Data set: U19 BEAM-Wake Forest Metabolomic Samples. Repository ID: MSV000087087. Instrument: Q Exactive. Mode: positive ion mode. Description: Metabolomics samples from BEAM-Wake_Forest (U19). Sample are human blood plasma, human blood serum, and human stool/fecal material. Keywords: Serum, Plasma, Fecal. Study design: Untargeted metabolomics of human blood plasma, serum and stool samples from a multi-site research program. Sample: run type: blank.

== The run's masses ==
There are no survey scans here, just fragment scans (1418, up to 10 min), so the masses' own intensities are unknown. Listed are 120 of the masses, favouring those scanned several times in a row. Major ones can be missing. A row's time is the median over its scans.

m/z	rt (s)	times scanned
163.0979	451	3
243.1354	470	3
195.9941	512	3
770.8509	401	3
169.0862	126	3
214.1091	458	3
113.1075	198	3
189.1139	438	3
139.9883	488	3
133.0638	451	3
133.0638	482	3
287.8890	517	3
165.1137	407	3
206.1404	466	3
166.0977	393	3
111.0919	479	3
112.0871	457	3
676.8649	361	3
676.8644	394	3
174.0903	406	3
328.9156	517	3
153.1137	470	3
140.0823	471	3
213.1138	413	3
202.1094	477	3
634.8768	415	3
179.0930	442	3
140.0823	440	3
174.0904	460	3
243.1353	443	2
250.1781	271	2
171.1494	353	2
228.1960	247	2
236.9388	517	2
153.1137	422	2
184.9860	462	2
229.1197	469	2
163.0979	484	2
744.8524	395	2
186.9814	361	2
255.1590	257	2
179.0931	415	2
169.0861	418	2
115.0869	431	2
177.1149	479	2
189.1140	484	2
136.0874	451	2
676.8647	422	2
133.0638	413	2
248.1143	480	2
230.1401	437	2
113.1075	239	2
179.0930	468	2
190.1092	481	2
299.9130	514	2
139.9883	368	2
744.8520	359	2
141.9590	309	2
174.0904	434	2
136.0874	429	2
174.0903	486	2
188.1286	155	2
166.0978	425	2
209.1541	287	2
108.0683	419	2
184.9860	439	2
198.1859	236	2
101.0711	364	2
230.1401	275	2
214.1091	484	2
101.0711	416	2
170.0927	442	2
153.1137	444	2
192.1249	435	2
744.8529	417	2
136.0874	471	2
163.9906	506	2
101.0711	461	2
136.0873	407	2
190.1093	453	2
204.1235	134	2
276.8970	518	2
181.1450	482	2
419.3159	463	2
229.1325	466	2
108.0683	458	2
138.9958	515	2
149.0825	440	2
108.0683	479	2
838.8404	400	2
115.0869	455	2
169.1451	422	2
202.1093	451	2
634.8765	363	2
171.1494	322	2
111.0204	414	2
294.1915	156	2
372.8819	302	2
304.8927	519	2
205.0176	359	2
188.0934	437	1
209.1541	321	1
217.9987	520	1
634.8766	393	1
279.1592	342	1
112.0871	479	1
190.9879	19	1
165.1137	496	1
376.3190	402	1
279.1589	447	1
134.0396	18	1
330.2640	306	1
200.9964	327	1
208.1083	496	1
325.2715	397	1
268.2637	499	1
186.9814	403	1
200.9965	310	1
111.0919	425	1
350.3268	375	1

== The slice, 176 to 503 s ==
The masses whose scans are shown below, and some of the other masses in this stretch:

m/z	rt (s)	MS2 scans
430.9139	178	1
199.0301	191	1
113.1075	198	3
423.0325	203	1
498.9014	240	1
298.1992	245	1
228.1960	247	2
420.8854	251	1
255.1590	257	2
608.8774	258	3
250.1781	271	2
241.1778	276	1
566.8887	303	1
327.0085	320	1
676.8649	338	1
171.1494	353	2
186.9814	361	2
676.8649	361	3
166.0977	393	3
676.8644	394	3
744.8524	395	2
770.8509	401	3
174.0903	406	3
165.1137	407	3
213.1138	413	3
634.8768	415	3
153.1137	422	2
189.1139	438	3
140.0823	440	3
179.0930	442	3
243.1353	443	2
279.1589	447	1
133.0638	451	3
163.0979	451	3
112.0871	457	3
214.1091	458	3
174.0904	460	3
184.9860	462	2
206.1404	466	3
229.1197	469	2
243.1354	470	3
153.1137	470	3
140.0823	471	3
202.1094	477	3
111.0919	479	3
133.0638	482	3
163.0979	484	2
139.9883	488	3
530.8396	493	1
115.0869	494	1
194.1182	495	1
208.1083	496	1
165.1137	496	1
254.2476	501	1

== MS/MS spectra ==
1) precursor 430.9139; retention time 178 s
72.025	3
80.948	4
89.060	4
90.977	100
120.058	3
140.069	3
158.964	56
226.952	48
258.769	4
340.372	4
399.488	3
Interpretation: Reads as salt cluster ion. Confidence 0.84.

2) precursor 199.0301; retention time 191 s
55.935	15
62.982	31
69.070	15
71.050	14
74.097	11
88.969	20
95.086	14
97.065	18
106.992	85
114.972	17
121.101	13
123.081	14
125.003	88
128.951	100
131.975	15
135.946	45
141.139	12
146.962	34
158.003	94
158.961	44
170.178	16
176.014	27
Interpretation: Reads as inorganic or metal-containing ion. A better scan would help confirm this. Confidence 0.78.

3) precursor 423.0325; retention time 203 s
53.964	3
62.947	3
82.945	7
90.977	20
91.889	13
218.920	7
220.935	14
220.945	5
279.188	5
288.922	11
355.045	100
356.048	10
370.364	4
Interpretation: Reads as inorganic or metal-containing ion. Confidence 0.80.

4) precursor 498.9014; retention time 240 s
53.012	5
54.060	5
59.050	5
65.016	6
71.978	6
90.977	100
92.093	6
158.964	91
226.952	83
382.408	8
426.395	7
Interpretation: Reads as salt cluster ion. Confidence 0.96.

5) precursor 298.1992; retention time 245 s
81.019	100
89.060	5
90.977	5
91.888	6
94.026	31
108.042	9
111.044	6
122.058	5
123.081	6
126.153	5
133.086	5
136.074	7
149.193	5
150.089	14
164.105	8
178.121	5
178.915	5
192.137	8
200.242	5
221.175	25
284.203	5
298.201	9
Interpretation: Ion formula probably C14H29NNaO4+. Another ion of the same compound would help confirm this. Confidence 0.90.
Fragment ions: 298.201: precursor; 221.175: C11H25O4+ loss of C3H4NNa; 192.137: C10H19NNaO+; 178.121: C9H17NNaO+; 164.105: C8H15NNaO+; 150.089: C7H13NNaO+; 136.074: C6H11NNaO+; 123.081: C8H11O+; 122.058: C5H9NNaO+; 111.044: C6H7O2+; 108.042: C4H7NNaO+; 94.026: C3H5NNaO+

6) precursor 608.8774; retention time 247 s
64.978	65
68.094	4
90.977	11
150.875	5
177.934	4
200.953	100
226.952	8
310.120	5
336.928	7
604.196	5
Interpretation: Reads as inorganic or metal-containing ion. Confidence 0.80.

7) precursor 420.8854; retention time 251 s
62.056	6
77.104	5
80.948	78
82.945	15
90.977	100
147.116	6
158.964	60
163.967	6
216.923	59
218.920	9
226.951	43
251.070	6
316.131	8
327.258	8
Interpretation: Reads as inorganic or metal-containing ion. Confidence 0.80.

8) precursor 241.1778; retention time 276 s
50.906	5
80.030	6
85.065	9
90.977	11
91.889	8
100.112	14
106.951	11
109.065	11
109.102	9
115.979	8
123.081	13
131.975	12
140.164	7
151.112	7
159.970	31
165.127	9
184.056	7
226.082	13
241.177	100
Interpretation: Ion formula probably C12H26NaO3+. Another ion of the same compound would help confirm this.

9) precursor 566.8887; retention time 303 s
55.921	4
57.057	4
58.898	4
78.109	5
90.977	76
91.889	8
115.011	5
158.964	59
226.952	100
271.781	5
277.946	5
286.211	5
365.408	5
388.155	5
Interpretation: Reads as salt cluster ion. Confidence 0.80.

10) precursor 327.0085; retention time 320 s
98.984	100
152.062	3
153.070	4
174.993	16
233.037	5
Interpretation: Ion formula probably C9H19Cl3O4P+. Confidence 0.88. Likely class: Organic phosphoric acids and derivatives.

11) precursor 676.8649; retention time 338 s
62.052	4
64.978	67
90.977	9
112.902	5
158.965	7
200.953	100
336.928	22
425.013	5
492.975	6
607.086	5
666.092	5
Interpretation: Reads as inorganic or metal-containing ion. Confidence 0.80.

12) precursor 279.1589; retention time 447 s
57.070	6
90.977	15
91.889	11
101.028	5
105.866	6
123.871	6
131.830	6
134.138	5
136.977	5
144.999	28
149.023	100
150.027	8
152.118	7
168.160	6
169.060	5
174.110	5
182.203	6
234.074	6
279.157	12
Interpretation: Likely formula C16H22O4 ([M+H]+, ion C16H23O4+). Confidence 0.84. Likely class: Benzene and substituted derivatives.
Fragment ions: 279.157: precursor; 149.023: C8H5O3+; 57.070: C4H9+

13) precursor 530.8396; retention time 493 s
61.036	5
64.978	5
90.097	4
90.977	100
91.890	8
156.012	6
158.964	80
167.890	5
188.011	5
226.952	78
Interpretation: Probably not a sample metabolite as such: salt cluster ion, C5H9O12Cl2Na7K+. Confidence 0.85.

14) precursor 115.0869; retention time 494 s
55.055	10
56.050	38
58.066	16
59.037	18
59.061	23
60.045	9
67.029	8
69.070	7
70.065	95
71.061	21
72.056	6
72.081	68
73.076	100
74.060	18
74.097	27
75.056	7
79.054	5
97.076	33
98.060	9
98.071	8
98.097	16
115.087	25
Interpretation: Likely formula C5H10N2O ([M+H]+, ion C5H11N2O+). Confidence 0.90.
Fragment ions: 115.087: precursor; 98.060: C5H8NO+ loss of NH3; 97.076: C5H9N2+ loss of H2O; 75.056: C2H7N2O+ loss of C3H4; 74.060: C3H8NO+ loss of C2H3N; 73.076: C3H9N2+ loss of C2H2O; 72.081: C4H10N+ loss of HNCO; 71.061: C3H7N2+ loss of C2H4O; 70.065: C4H8N+ loss of CH3NO; 67.029: C3H3N2+; 60.045: C2H6NO+ loss of C3H5N; 59.061: C2H7N2+ loss of C3H4O; 58.066: C3H8N+ loss of C2H3NO; 56.050: C3H6N+ loss of C2H5NO; 55.055: C4H7+ loss of CH4N2O

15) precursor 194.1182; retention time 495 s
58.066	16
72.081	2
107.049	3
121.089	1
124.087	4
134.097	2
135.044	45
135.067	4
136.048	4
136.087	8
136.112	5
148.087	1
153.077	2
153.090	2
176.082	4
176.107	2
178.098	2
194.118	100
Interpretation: Ion formula C11H16NO2+; adduct and structure open. Confidence 0.97.
Fragment ions: 194.118: precursor; 176.107: C11H14NO+ loss of H2O; 136.112: C9H14N+ loss of C2H2O2; 135.044: C8H7O2+ loss of C3H9N; 134.097: C9H12N+ loss of C2H4O2; 107.049: C7H7O+ loss of C4H9NO; 72.081: C4H10N+; 58.066: C3H8N+

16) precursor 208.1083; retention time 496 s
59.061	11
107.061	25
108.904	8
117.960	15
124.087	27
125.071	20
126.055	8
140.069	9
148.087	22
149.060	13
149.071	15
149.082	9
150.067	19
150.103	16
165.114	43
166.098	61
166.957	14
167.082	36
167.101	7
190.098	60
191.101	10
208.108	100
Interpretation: Ion formula C10H14N3O2+; adduct and structure open. Confidence 0.92.
Fragment ions: 208.108: precursor; 190.098: C10H12N3O+ loss of H2O; 167.082: C8H11N2O2+ loss of C2H3N; 166.098: C8H12N3O+ loss of C2H2O; 150.103: C8H12N3+ loss of C2H2O2; 150.067: C7H8N3O+ loss of C3H6O; 149.071: C8H9N2O+ loss of C2H5NO; 149.060: C9H9O2+ loss of CH5N3; 148.087: C8H10N3+ loss of C2H4O2; 126.055: C6H8NO2+ loss of C4H6N2; 125.071: C6H9N2O+ loss of C4H5NO; 124.087: C6H10N3+ loss of C4H4O2; 107.061: C6H7N2+; 59.061: C2H7N2+

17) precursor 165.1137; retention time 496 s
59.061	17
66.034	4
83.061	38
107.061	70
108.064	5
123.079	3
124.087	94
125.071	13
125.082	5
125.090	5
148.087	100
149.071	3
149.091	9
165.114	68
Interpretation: Ion formula C8H13N4+; adduct and structure open. Confidence 1.00.
Fragment ions: 165.114: precursor; 148.087: C8H10N3+ loss of NH3; 125.082: C5H9N4+ loss of C3H4; 124.087: C6H10N3+ loss of C2H3N; 107.061: C6H7N2+ loss of C2H6N2; 83.061: C4H7N2+ loss of C4H6N2; 66.034: C4H4N+ loss of C4H9N3; 59.061: C2H7N2+

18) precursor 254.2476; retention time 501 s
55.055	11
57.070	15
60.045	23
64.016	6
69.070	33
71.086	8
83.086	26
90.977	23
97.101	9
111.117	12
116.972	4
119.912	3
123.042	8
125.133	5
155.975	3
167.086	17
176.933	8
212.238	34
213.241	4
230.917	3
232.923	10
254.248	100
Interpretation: Ion formula C16H32NO+; adduct and structure open. Confidence 0.99.
Fragment ions: 254.248: precursor; 212.238: C14H30N+ loss of C2H2O; 125.133: C9H17+; 111.117: C8H15+; 97.101: C7H13+; 83.086: C6H11+; 71.086: C5H11+; 69.070: C5H9+; 60.045: C2H6NO+; 57.070: C4H9+; 55.055: C4H7+
Structure candidates, most likely first: N-(3-hydroxytetradecan-2-yl)acetamide, CCCCCCCCCCCC(O)C(C)NC(C)=O as [M+H-H2O]+ (0.20); N-[(Z)-tetradec-9-enyl]acetamide, CCCCC=CCCCCCCCCNC(C)=O as [M+H]+ (0.06); something else (0.74)

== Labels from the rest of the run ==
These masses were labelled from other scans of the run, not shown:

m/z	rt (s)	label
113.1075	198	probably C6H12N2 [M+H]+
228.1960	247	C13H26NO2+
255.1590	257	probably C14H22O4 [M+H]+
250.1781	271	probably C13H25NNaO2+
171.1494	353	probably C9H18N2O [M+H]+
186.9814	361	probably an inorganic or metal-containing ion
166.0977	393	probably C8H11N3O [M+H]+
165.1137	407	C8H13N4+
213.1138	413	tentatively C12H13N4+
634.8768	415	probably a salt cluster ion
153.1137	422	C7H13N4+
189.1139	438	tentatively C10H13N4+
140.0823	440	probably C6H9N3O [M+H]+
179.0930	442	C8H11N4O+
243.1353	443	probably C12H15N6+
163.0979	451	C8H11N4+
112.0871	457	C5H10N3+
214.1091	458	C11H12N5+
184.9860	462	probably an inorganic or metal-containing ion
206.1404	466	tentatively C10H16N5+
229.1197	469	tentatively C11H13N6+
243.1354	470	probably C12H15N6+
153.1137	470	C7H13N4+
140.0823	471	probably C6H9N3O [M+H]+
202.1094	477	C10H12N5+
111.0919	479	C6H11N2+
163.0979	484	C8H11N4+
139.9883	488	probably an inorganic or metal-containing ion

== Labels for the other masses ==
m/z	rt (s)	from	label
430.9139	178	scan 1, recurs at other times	probably a salt cluster ion (perhaps background, or a peak's tail)
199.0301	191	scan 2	probably an inorganic or metal-containing ion
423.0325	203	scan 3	probably an inorganic or metal-containing ion
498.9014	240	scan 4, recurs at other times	probably a salt cluster ion (perhaps background, or a peak's tail)
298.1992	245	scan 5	tentatively C14H29NNaO4+
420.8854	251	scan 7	probably an inorganic or metal-containing ion
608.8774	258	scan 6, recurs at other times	probably an inorganic or metal-containing ion (perhaps background, or a peak's tail)
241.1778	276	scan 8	tentatively C12H26NaO3+
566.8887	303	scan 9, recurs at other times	probably a salt cluster ion (perhaps background, or a peak's tail)
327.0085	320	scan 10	tentatively C9H19Cl3O4P+
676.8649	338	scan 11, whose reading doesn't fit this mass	unassigned
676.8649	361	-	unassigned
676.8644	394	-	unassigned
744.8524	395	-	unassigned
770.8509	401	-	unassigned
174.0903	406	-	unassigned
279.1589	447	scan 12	probably C16H22O4 [M+H]+
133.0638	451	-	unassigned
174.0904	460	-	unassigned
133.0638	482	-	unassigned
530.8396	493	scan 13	probably a salt cluster ion
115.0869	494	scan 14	probably C5H10N2O [M+H]+
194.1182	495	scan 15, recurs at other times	C11H16NO2+ (perhaps background, or a peak's tail)
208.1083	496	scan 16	C10H14N3O2+
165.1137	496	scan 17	C8H13N4+
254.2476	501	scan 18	C16H32NO+